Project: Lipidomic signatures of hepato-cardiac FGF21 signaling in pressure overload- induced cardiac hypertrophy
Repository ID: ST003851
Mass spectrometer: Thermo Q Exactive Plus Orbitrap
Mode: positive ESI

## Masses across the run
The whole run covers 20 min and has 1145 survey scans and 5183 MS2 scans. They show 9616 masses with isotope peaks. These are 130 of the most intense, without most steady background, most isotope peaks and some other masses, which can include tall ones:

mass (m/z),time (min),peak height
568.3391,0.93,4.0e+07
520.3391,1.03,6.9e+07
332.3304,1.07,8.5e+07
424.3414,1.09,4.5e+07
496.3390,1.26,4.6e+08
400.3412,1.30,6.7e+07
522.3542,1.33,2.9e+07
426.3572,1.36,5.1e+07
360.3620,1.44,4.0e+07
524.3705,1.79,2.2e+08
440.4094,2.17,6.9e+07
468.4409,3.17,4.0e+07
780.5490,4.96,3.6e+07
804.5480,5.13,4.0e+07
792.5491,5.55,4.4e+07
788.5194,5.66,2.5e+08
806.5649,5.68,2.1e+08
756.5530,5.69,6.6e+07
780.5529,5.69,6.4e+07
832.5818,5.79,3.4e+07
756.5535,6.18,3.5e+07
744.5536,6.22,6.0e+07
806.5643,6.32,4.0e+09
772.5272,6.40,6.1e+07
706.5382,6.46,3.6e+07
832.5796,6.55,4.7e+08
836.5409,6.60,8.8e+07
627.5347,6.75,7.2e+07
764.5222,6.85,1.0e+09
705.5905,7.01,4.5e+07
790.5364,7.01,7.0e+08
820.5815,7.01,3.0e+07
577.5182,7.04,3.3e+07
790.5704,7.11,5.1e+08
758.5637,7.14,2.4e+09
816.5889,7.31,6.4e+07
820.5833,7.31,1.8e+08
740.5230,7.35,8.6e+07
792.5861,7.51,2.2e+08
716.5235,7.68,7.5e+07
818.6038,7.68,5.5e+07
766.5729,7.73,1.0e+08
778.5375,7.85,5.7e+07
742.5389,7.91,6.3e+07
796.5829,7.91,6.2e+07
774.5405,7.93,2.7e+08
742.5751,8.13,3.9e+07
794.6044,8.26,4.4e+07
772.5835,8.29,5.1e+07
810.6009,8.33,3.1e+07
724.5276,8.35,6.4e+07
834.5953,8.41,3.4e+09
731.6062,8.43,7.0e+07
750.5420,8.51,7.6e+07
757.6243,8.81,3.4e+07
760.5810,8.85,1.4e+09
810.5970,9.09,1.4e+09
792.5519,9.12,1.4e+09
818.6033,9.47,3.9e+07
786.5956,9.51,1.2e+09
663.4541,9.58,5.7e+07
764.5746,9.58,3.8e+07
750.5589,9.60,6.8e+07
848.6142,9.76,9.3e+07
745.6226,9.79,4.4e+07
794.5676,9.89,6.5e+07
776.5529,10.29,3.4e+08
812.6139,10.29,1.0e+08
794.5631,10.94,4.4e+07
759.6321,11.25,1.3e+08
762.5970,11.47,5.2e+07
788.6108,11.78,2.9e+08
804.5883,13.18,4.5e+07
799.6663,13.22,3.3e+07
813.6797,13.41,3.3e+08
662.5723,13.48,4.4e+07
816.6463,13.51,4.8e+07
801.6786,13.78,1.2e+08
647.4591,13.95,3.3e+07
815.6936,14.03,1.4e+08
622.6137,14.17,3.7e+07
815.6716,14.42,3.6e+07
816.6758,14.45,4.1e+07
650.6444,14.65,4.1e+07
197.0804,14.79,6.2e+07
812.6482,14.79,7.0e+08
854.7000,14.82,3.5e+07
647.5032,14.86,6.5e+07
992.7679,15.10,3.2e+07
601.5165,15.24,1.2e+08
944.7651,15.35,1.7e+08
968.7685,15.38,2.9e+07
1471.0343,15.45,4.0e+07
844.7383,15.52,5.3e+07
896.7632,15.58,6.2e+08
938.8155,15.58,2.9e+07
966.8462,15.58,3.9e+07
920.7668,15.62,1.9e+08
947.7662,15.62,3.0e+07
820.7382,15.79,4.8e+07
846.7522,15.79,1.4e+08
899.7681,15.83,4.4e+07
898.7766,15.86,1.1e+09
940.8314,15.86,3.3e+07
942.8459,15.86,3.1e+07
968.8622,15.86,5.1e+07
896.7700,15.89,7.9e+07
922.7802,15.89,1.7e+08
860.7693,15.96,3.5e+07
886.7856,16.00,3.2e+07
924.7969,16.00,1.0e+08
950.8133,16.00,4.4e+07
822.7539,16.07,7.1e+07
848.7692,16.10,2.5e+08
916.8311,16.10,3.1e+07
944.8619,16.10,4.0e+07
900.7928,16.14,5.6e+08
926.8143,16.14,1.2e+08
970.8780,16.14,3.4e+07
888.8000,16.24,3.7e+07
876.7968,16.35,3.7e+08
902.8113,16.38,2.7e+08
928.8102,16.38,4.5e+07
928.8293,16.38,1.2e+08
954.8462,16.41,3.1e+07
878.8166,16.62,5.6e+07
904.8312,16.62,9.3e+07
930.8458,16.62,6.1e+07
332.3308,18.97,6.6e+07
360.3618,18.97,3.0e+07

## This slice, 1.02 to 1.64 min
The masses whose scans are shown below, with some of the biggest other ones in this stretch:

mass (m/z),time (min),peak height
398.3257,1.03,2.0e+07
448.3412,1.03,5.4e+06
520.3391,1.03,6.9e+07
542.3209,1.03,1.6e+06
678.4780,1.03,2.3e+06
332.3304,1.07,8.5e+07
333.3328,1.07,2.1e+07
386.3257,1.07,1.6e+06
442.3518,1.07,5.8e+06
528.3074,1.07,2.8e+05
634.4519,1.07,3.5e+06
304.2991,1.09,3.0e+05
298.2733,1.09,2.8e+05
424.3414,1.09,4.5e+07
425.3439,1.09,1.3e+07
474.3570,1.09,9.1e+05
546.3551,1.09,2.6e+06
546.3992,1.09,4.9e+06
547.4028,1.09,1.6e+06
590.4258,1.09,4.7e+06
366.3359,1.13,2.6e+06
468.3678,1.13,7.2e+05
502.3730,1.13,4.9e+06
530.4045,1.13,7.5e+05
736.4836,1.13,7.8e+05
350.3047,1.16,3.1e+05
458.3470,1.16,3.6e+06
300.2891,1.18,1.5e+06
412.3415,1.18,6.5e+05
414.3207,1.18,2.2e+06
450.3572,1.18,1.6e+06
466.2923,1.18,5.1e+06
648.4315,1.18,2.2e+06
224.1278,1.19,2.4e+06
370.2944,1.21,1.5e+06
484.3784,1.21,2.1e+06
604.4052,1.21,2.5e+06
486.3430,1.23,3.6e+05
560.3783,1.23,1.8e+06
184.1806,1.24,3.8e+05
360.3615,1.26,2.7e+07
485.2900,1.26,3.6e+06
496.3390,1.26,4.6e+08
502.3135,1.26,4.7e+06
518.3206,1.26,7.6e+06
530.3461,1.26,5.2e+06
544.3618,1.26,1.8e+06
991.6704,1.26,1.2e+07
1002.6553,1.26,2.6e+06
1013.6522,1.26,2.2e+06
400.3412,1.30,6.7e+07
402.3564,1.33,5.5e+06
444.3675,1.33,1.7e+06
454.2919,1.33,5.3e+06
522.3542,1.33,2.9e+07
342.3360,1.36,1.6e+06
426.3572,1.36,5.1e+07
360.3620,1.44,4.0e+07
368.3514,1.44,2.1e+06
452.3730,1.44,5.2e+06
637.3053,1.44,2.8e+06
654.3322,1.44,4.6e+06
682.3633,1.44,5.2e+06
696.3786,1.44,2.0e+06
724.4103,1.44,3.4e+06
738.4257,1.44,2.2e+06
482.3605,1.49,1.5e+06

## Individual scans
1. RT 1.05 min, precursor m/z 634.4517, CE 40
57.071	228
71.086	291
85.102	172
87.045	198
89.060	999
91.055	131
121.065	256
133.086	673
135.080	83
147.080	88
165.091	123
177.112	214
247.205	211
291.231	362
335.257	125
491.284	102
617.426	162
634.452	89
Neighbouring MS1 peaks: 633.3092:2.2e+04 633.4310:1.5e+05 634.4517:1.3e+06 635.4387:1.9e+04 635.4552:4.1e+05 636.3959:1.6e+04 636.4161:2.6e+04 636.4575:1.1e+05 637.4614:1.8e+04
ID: Nonoxynol-9, C33H60O10, [M+NH4]+, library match (level 2). SMILES CCCCCCCCCc1ccc(OCCOCCOCCOCCOCCOCCOCCOCCOCCO)cc1.
Fragment ions:
  634.452 C33H64NO10+ precursor
  617.426 C33H61O10+ (loss of NH3)
  491.284 C24H43O10+ from *c1ccc(OCCOCCOCCOCCOCCOCCOCCOCCOCCO)cc1
  291.231 C19H31O2+ from *CCOCCOc1ccc(CCCCCCCCC)cc1
  247.205 C17H27O+ from *CCOc1ccc(CCCCCCCCC)cc1
  177.112 C8H17O4+ from *CCOCCOCCOCCO
  165.091 C10H13O2+
  147.080 C10H11O+
  135.080 C9H11O+
  133.086 C6H13O3+ from *CCOCCOCCO
  121.065 C8H9O+
  91.055 C7H7+ benzyl/tropylium
  89.060 C4H9O2+ from *CCOCCO
  87.045 C4H7O2+
  85.102 C6H13+ from *CCCCCC
  71.086 C5H11+ from *CCCCC
  57.071 C4H9+ from *CCCC

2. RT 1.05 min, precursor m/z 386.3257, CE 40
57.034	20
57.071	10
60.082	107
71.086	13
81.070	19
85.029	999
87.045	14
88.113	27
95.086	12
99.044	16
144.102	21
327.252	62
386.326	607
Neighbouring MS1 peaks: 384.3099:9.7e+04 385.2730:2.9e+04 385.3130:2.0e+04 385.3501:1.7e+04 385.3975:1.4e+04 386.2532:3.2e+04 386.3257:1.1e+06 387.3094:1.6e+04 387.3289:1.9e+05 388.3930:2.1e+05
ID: CAR 15:0, C22H43NO4, [M+H]+; acylcarnitine by its class-specific fragments.
Fragment ions:
  386.326 C22H44NO4+ precursor
  85.029 C4H5O2+
  60.082 C3H10N+

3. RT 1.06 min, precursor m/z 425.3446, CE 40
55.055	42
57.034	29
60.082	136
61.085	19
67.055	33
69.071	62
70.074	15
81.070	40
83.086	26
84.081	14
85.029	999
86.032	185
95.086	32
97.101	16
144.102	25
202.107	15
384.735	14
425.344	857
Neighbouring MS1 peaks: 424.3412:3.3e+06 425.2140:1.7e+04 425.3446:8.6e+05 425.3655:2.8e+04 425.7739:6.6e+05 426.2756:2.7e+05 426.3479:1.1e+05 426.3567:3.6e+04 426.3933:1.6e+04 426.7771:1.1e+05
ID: The ion is C25H46NO4+. What was isolated is the M+1 isotope of that ion. Confidence 0.95.

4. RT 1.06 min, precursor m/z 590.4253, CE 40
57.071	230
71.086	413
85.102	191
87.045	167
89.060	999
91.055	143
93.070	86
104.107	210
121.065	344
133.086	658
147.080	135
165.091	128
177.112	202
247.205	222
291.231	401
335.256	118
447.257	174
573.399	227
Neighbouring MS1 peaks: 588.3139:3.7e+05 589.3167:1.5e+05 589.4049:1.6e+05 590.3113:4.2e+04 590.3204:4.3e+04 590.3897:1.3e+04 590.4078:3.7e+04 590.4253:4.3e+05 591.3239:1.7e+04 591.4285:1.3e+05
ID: The ion is C31H60NO9+. Confidence 1.00. Class: Phenol ethers.
Fragment ions:
  573.399 C31H57O9+ (loss of NH3)
  291.231 C19H31O2+
  247.205 C17H27O+
  165.091 C10H13O2+
  147.080 C10H11O+
  121.065 C8H9O+
  93.070 C7H9+
  91.055 C7H7+
  87.045 C4H7O2+
  85.102 C6H13+
  71.086 C5H11+
  57.071 C4H9+

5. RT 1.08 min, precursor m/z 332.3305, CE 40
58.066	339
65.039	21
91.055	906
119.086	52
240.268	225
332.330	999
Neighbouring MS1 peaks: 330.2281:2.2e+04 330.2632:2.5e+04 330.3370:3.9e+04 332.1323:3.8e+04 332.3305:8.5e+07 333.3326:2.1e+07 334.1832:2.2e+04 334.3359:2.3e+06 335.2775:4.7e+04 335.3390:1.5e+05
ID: [M]+ of C23H42N: Benzyl-dimethyl-tetradecylammonium, CCCCCCCCCCCCCC[N+](C)(C)Cc1ccccc1, or an isomer much like it. Confidence 0.96.
Fragment ions:
  332.330 C23H42N+ precursor
  240.268 C16H34N+ (loss of C7H8)
  119.086 C9H11+
  91.055 C7H7+
  58.066 C3H8N+

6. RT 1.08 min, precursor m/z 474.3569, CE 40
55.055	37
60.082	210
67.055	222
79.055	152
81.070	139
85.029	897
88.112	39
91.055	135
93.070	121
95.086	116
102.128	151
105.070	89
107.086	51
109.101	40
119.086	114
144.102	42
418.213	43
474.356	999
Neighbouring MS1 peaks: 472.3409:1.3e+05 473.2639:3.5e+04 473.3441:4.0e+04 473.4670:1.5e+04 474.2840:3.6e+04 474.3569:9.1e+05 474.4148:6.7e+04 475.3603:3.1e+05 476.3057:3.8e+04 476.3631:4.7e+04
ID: The ion is C29H48NO4+. Confidence 1.00.
Fragment ions:
  474.356 C29H48NO4+ precursor
  144.102 C7H14NO2+
  119.086 C9H11+
  109.101 C8H13+
  107.086 C8H11+
  105.070 C8H9+
  102.128 C6H16N+
  95.086 C7H11+
  93.070 C7H9+
  91.055 C7H7+
  88.112 C5H14N+
  85.029 C4H5O2+
  81.070 C6H9+
  79.055 C6H7+
  67.055 C5H7+
  60.082 C3H10N+
  55.055 C4H7+

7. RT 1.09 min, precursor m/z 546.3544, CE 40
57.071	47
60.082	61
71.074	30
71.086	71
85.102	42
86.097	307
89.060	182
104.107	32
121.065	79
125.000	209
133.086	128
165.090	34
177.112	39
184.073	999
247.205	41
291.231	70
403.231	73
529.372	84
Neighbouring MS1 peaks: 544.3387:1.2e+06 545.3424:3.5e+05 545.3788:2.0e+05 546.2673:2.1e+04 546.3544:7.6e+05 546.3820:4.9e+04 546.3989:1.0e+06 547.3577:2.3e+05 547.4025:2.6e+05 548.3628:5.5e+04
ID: C28H53NO7P+; most likely C28H52NO7P as [M+H]+. No structure assigned. Confidence 0.73. Class: Glycerophospholipids. The spectrum may be mixed.
Fragment ions:
  291.231 C19H31O2+
  247.205 C17H27O+
  125.000 C2H6O4P+
  121.065 C8H9O+
  86.097 C5H12N+
  85.102 C6H13+
  71.086 C5H11+
  60.082 C3H10N+
  57.071 C4H9+

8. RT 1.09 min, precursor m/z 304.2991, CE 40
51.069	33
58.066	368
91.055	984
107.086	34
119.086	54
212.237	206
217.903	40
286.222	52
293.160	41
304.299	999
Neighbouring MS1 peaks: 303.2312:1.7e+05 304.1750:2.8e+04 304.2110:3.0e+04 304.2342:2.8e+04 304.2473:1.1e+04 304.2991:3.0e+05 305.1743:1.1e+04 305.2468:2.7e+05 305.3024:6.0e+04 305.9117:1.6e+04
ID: [M]+ of C21H38N: Benzododecinium, CCCCCCCCCCCC[N+](C)(C)Cc1ccccc1, or an isomer much like it. Confidence 0.96. Class: Benzene and substituted derivatives.
Fragment ions:
  304.299 C21H38N+ precursor
  212.237 C14H30N+ (loss of C7H8)
  119.086 C9H11+ (loss of C12H27N)
  91.055 C7H7+
  58.066 C3H8N+

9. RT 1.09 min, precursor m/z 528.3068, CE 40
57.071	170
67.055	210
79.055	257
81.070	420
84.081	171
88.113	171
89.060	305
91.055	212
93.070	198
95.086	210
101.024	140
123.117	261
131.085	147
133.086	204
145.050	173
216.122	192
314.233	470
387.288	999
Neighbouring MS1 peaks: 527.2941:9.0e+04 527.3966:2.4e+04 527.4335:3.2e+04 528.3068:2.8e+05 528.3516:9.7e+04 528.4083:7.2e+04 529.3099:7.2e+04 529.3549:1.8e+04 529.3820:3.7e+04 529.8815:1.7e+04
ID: A weak lead: CAR 22:5;O, C29H47NO5, [M+K]+. This ion alone may not settle the call. Confidence 0.61.
Fragment ions:
  387.288 C25H39O3+ (loss of C4H8KNO2)
  314.233 C17H32NO4+
  145.050 C6H9O4+
  131.085 C10H11+
  123.117 C9H15+
  101.024 C4H5O3+
  95.086 C7H11+
  93.070 C7H9+
  91.055 C7H7+
  88.113 C5H14N+
  84.081 C5H10N+
  81.070 C6H9+
  79.055 C6H7+
  67.055 C5H7+
  57.071 C4H9+

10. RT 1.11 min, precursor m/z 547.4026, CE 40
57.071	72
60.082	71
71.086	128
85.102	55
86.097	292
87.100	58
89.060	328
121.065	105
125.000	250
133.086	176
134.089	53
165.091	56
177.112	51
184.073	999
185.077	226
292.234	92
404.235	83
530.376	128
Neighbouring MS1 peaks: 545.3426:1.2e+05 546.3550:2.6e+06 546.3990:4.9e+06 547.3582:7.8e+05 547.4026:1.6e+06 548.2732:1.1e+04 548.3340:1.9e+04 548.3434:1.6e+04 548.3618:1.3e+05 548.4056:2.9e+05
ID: Neutral losses: NH3 to 530.376. Small ions: 89.060 C4H9O2+, 86.097 C5H12N+, 85.102 C6H13+, 71.086 C5H11+, 60.082 C3H10N+, 57.071 C4H9+. Possible markers: 89.060 (polyethylene glycol unit). No confident formula. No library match.

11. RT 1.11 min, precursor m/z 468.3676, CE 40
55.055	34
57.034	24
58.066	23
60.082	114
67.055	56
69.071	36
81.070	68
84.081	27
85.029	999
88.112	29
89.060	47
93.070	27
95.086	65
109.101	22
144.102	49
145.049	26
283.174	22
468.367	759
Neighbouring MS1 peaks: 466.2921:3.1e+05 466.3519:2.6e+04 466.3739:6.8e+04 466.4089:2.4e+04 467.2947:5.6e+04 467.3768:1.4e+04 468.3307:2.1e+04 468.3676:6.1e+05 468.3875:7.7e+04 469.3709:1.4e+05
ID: CAR 20:2;O, C27H49NO5, [M+H]+; acylcarnitine by its class-specific fragments.
Fragment ions:
  468.367 C27H50NO5+ precursor
  144.102 C7H14NO2+
  95.086 C7H11+
  85.029 C4H5O2+
  81.070 C6H9+
  67.055 C5H7+
  60.082 C3H10N+

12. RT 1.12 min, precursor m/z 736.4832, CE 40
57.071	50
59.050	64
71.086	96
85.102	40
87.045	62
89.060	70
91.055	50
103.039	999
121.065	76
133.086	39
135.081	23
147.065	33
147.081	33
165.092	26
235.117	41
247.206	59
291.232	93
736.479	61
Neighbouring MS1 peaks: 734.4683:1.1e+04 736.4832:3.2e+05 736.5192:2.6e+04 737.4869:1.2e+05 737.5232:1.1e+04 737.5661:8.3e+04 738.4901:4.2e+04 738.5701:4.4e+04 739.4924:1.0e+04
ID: C37H70NO13+; most likely C37H66O13 as [M+NH4]+. No structure assigned. Confidence 0.98.
Fragment ions:
  736.479 C37H70NO13+ precursor
  291.232 C19H31O2+
  247.206 C17H27O+
  235.117 C10H19O6+
  121.065 C8H9O+
  103.039 C4H7O3+
  91.055 C7H7+
  89.060 C4H9O2+
  87.045 C4H7O2+
  85.102 C6H13+
  71.086 C5H11+
  59.050 C3H7O+
  57.071 C4H9+
Chance of each structure for C37H66O13 [M+NH4]+:
  CCCCCCCCCc1ccc(OCCOCCOCCOCCOCCOCCOCCOCCOCCOCCOCC(=O)O)cc1, p=0.45
  CCC(C)CCC(CC)c1ccc(OCCOCCOCCOCCOCCOCCOCCOCCOCCOCCOCC(=O)O)cc1, p=0.07
  something else, p=0.48

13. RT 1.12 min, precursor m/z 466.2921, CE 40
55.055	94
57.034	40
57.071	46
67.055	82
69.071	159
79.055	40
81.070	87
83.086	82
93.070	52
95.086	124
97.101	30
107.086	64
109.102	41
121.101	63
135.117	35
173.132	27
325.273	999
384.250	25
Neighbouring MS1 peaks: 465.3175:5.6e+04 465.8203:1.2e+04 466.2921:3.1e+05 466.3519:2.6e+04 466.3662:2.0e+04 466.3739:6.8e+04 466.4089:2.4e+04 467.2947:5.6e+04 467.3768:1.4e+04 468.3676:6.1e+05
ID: Fragments are those of a lysophosphatidylethanolamine. Mass fits LPE 17:1, C22H44NO7P, as [M+H]+. The chain is known only by its carbons and double bonds.
Fragment ions:
  325.273 C20H37O3+ (loss of C2H8NO4P)
  121.101 C9H13+
  109.102 C8H13+
  107.086 C8H11+
  95.086 C7H11+
  93.070 C7H9+
  83.086 C6H11+
  81.070 C6H9+
  69.071 C5H9+
  67.055 C5H7+
  57.071 C4H9+
  57.034 C3H5O+
  55.055 C4H7+

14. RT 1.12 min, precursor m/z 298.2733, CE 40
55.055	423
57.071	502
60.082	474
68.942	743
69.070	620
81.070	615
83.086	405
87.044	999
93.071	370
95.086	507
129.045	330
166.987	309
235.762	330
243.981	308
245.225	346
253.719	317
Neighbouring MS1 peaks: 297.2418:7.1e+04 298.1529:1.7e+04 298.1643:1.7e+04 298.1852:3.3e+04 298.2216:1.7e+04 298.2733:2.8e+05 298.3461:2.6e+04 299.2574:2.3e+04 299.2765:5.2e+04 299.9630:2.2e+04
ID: The ion is C18H36NO2+. Confidence 0.96.
Fragment ions:
  95.086 C7H11+
  93.071 C7H9+
  87.044 C4H7O2+
  83.086 C6H11+
  81.070 C6H9+
  69.070 C5H9+
  60.082 C3H10N+
  57.071 C4H9+
  55.055 C4H7+

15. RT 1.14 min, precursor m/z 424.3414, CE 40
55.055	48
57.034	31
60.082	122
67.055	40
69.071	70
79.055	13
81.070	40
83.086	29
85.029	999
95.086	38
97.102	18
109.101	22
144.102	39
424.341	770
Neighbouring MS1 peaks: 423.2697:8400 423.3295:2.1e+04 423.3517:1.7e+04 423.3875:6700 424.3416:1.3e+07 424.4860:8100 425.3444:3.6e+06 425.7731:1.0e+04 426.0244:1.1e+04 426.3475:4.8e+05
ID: The ion is C25H46NO4+. Confidence 1.00.
Fragment ions:
  424.341 C25H46NO4+ precursor
  85.029 C4H5O2+
  81.070 C6H9+
  69.071 C5H9+
  67.055 C5H7+
  60.082 C3H10N+
  55.055 C4H7+

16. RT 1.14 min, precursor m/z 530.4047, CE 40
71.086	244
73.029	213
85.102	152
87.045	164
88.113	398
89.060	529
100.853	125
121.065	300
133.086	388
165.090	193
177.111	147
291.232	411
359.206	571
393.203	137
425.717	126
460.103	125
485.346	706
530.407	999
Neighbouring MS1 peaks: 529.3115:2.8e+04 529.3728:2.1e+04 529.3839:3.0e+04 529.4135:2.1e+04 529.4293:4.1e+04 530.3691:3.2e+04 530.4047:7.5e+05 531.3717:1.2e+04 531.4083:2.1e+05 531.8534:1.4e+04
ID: The ion is C29H56NO7+. Confidence 0.98.
Fragment ions:
  530.407 C29H56NO7+ precursor
  485.346 C27H49O7+ (loss of C2H7N)
  359.206 C18H31O7+ (loss of C11H25N)
  291.232 C19H31O2+
  121.065 C8H9O+
  87.045 C4H7O2+
  85.102 C6H13+
  73.029 C3H5O2+
  71.086 C5H11+

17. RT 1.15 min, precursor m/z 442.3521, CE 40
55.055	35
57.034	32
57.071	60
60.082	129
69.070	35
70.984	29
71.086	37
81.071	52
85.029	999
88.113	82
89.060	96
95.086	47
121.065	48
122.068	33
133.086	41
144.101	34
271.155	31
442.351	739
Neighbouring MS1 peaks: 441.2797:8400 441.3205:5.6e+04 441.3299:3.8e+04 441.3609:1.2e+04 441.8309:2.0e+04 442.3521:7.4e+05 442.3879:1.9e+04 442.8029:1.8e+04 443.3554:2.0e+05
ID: [M+H]+ of CAR 18:1;O, C25H47NO5 (rule-based lipid annotation).
Fragment ions:
  442.351 C25H48NO5+ precursor
  121.065 C8H9O+
  95.086 C7H11+
  88.113 C5H14N+
  85.029 C4H5O2+
  81.071 C6H9+
  60.082 C3H10N+
  57.071 C4H9+

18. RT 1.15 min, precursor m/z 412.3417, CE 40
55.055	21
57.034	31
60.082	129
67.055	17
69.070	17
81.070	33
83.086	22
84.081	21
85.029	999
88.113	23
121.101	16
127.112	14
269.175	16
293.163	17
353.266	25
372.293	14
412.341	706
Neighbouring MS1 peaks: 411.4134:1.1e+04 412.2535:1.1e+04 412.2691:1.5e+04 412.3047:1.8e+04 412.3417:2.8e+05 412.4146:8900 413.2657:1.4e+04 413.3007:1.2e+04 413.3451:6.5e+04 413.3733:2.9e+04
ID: The ion is C24H46NO4+. Confidence 1.00. Class: Fatty Acyls.
Fragment ions:
  412.341 C24H46NO4+ precursor
  85.029 C4H5O2+
  60.082 C3H10N+

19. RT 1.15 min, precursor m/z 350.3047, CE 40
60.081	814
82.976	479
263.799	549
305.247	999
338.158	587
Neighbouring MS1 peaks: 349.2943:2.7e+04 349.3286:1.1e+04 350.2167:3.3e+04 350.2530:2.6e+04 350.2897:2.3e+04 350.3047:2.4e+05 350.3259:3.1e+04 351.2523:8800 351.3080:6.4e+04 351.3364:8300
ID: The ion is C22H40NO2+. Confidence 0.92.
Fragment ions:
  305.247 C20H33O2+ (loss of C2H7N)
  60.081 C3H10N+
Chance of each structure:
  Ganaxolone, CC(=O)C1CCC2C3CCC4CC(C)(O)CCC4(C)C3CCC12C as [M+NH4]+, p=0.11
  CC(C)NC1CC2(C)C(CCC3C4CCC(O)C4(C)CCC32)CC1O as [M+H]+, p=0.03
  something else, p=0.86

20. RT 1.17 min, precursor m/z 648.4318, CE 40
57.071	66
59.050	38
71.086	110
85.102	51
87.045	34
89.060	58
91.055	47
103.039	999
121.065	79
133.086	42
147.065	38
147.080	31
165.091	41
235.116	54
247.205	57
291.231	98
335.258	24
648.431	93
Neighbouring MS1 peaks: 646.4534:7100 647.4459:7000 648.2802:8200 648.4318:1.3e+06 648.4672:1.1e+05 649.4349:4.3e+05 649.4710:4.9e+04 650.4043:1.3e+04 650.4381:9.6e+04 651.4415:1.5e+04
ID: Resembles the [M+NH4]+ spectrum of Nonoxynol-9 (CCCCCCCCCc1ccc(OCCOCCOCCOCCOCCOCCOCCOCCOCCO)cc1, m/z 634.4525); the precursor differs by +O -H2. So [M+NH4]+ of C33H58O11. Probably CH2 oxidized to a carbonyl; the site is not known. The scaffold is a hypothesis.
Fragment ions:
  648.431 C33H62NO11+ precursor
  335.258 C21H35O3+
  291.231 C19H31O2+
  247.205 C17H27O+
  165.091 C10H13O2+
  147.065 C6H11O4+
  133.086 C6H13O3+
  121.065 C8H9O+
  103.039 C4H7O3+
  91.055 C7H7+
  89.060 C4H9O2+
  87.045 C4H7O2+
  85.102 C6H13+
  71.086 C5H11+
  57.071 C4H9+

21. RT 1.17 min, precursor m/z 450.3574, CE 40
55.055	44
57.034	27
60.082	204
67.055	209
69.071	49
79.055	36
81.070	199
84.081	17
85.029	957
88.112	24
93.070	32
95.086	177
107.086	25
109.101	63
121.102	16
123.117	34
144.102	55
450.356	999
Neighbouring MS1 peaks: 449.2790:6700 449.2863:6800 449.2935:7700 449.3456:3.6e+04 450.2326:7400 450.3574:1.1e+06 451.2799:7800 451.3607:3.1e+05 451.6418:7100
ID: [M+H]+ of CAR 20:3, C27H47NO4 (rule-based lipid annotation).
Fragment ions:
  450.356 C27H48NO4+ precursor
  144.102 C7H14NO2+
  109.101 C8H13+
  95.086 C7H11+
  85.029 C4H5O2+
  81.070 C6H9+
  69.071 C5H9+
  67.055 C5H7+
  60.082 C3H10N+
  55.055 C4H7+

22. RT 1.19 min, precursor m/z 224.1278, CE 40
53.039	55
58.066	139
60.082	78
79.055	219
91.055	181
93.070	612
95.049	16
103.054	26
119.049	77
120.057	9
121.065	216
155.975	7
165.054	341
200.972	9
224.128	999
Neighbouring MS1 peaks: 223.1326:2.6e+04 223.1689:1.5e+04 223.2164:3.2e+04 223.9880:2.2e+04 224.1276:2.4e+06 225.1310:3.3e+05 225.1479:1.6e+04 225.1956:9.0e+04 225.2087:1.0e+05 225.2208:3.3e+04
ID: The ion is C12H18NO3+. Confidence 1.00.
Fragment ions:
  224.128 C12H18NO3+ precursor
  165.054 C9H9O3+ (loss of C3H9N)
  121.065 C8H9O+ (loss of C4H9NO2)
  119.049 C8H7O+ (loss of C4H11NO2)
  103.054 C8H7+ (loss of C4H11NO3)
  93.070 C7H9+ (loss of C5H9NO3)
  91.055 C7H7+ (loss of C5H11NO3)
  79.055 C6H7+ (loss of C6H11NO3)
  60.082 C3H10N+ (loss of C9H8O3)
  58.066 C3H8N+ (loss of C9H10O3)
  53.039 C4H5+ (loss of C8H13NO3)
Chance of each structure for C12H18NO3 [M]+:
  tyrosine betaine, C[N+](C)(C)C(Cc1ccc(O)cc1)C(=O)O, p=0.10
  C[N+](C)(C)CC(OC(=O)O)c1ccccc1 (in silico), p=0.05
  something else, p=0.85

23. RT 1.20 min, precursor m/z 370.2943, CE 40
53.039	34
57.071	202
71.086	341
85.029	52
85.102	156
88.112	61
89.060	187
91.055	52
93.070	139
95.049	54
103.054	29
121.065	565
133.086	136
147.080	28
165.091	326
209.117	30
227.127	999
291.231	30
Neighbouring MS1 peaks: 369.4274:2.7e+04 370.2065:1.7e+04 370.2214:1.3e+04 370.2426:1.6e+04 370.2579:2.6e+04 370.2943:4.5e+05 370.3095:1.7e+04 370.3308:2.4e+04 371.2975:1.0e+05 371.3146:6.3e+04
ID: The ion is C21H40NO4+. Confidence 1.00. Class: Phenol ethers.
Fragment ions:
  227.127 C12H19O4+ (loss of C9H21N)
  165.091 C10H13O2+
  121.065 C8H9O+
  95.049 C6H7O+
  93.070 C7H9+
  91.055 C7H7+
  85.102 C6H13+
  85.029 C4H5O2+
  71.086 C5H11+
  57.071 C4H9+

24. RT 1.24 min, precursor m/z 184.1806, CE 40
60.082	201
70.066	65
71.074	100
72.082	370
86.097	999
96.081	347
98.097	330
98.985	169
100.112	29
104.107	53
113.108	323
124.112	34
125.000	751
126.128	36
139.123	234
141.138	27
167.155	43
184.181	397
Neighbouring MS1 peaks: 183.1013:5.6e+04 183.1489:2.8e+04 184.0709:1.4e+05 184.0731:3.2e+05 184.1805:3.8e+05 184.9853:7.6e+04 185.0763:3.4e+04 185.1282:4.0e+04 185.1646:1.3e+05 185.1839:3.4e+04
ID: The ion is C10H22N3+. Confidence 0.98.
Fragment ions:
  184.181 C10H22N3+ precursor
  167.155 C10H19N2+ (loss of NH3)
  139.123 C8H15N2+ (loss of C2H7N)
  113.108 C6H13N2+ (loss of C4H9N)
  98.097 C6H12N+ (loss of C4H10N2)
  96.081 C6H10N+ (loss of C4H12N2)
  86.097 C5H12N+ (loss of C5H10N2)
  72.082 C4H10N+ (loss of C6H12N2)
  70.066 C4H8N+ (loss of C6H14N2)
  60.082 C3H10N+ (loss of C7H12N2)

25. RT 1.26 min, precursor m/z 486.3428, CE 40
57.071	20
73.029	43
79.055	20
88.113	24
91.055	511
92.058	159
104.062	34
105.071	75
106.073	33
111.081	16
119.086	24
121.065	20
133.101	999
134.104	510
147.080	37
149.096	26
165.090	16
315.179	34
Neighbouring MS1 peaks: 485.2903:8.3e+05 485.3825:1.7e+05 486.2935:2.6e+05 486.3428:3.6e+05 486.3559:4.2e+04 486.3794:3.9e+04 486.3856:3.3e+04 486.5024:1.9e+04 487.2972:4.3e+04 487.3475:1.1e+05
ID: Ion formula probably C26H48NO7+. The call may need more than this one scan. Confidence 0.58. The spectrum may be mixed.
Fragment ions:
  133.101 C10H13+
  105.071 C8H9+
  91.055 C7H7+
  73.029 C3H5O2+
Chance of each structure for C26H44O7 [M+NH4]+:
  CCCCCCCCCc1ccc(OCCOCCOCCOCCOCCC(=O)O)cc1, p=0.26
  something else, p=0.74

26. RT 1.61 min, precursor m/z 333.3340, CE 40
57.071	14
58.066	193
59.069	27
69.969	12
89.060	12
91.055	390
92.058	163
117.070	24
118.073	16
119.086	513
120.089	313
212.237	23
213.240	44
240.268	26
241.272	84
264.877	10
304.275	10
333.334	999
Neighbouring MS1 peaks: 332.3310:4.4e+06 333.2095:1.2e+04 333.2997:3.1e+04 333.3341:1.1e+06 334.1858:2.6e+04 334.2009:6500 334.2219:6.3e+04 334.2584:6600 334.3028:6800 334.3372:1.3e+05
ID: [M]+ of C23H42N; probably Benzyl-dimethyl-tetradecylammonium, CCCCCCCCCCCCCC[N+](C)(C)Cc1ccccc1 or a near isomer. What was isolated is the M+1 isotope of that ion. Confidence 0.81.

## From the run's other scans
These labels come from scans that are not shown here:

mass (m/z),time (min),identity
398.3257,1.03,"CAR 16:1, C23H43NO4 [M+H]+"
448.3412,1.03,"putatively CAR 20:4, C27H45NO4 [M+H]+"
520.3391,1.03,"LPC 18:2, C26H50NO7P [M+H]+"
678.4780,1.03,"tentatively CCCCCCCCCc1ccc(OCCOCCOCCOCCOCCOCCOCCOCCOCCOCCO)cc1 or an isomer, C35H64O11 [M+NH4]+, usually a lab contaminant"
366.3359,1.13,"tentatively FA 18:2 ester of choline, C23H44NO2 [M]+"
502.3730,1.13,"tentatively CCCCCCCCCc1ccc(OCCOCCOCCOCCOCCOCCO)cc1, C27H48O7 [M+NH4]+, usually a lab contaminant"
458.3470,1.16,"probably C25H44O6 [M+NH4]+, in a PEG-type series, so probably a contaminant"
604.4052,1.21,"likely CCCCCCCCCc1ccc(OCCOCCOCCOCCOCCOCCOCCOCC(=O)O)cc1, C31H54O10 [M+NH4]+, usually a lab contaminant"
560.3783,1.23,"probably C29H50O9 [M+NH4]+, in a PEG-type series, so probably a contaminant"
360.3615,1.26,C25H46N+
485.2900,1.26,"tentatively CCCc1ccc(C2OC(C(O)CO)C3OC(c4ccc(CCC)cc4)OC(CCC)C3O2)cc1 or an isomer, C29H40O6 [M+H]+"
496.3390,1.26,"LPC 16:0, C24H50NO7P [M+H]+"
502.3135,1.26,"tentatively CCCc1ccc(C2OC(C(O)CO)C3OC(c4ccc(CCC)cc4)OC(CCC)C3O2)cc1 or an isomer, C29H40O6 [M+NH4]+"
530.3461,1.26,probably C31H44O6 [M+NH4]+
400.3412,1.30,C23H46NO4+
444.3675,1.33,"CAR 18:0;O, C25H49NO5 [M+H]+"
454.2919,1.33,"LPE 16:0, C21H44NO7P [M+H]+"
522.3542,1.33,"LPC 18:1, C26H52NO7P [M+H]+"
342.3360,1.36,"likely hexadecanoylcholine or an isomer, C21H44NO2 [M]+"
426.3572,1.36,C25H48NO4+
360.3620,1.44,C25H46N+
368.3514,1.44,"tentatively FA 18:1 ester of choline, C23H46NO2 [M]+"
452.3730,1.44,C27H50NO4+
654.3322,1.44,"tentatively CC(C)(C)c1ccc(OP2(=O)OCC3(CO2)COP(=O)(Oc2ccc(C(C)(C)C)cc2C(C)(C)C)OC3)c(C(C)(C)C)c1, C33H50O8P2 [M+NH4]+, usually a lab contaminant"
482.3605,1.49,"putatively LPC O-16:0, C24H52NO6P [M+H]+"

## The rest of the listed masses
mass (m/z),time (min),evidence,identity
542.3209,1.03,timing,probably [M+Na]+ of the molecule that gives 520.3391 (LPC 18:2)
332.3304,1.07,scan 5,"Benzyl-dimethyl-tetradecylammonium or an isomer, C23H42N [M]+, usually a lab contaminant"
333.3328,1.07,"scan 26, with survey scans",probably an isotope peak of 332.3304
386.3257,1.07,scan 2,"CAR 15:0, C22H43NO4 [M+H]+"
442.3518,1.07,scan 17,"CAR 18:1;O, C25H47NO5 [M+H]+"
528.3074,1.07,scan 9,"tentatively CAR 22:5;O, C29H47NO5 [M+K]+"
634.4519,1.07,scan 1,"putatively Nonoxynol-9, C33H60O10 [M+NH4]+, usually a lab contaminant"
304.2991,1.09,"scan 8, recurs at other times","Benzododecinium or an isomer, C21H38N [M]+, usually a lab contaminant (perhaps background, or a peak's tail)"
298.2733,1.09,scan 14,C18H36NO2+
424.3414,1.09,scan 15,C25H46NO4+
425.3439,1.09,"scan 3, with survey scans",probably an isotope peak of 424.3414
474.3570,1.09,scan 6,C29H48NO4+
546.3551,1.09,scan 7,probably C28H52NO7P [M+H]+ (the spectrum may be mixed)
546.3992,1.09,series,"probably a PEG-type polymer or detergent, one of a series 44.026 Da apart in neutral mass"
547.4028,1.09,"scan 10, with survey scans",probably an isotope peak of 546.3992
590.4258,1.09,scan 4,"C31H60NO9+, in a PEG-type series, so probably a contaminant"
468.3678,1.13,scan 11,"CAR 20:2;O, C27H49NO5 [M+H]+"
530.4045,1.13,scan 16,C29H56NO7+
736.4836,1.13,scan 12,probably C37H66O13 [M+NH4]+
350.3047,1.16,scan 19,C22H40NO2+
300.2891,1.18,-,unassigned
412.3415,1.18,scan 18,C24H46NO4+
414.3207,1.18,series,"probably a PEG-type polymer or detergent, one of a series 44.026 Da apart in neutral mass"
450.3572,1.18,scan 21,"CAR 20:3, C27H47NO4 [M+H]+"
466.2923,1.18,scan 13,"LPE 17:1, C22H44NO7P [M+H]+"
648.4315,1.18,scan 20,"probably C33H58O11 [M+NH4]+, in a PEG-type series, so probably a contaminant"
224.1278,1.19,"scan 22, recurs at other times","C12H18NO3+ (perhaps background, or a peak's tail)"
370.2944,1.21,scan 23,"C21H40NO4+, in a PEG-type series, so probably a contaminant"
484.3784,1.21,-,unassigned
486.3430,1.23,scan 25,tentatively C26H48NO7+ (the spectrum may be mixed)
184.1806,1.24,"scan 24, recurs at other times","C10H22N3+ (perhaps background, or a peak's tail)"
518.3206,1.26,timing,probably [M+Na]+ of the molecule that gives 496.3390 (LPC 16:0)
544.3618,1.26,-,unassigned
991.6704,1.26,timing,probably [2M+H]+ of the molecule that gives 496.3390 (LPC 16:0)
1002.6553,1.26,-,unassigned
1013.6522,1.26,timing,probably [2M+Na]+ of the molecule that gives 496.3390 (LPC 16:0)
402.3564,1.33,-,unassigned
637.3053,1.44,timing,"probably [M+H]+ of the molecule that gives 654.3322 (C33H50O8P2), usually a lab contaminant"
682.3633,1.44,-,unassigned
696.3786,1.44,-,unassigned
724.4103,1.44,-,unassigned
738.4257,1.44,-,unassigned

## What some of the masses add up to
- At 1.03 min, 2 masses probably come from one molecule, LPC 18:2 (C26H50NO7P): 520.3391 [M+H]+ and 542.3209 [M+Na]+.
- At 1.26 min, 4 masses probably come from one molecule, LPC 16:0 (C24H50NO7P): 496.3390 [M+H]+, 518.3206 [M+Na]+, 991.6704 [2M+H]+ and 1013.6522 [2M+Na]+.
- At 1.44 min, 2 masses probably come from one molecule, tentatively CC(C)(C)c1ccc(OP2(=O)OCC3(CO2)COP(=O)(Oc2ccc(C(C)(C)C)cc2C(C)(C)C)OC3)c(C(C)(C)C)c1 (C33H50O8P2), usually a lab contaminant: 654.3322 [M+NH4]+ and 637.3053 [M+H]+.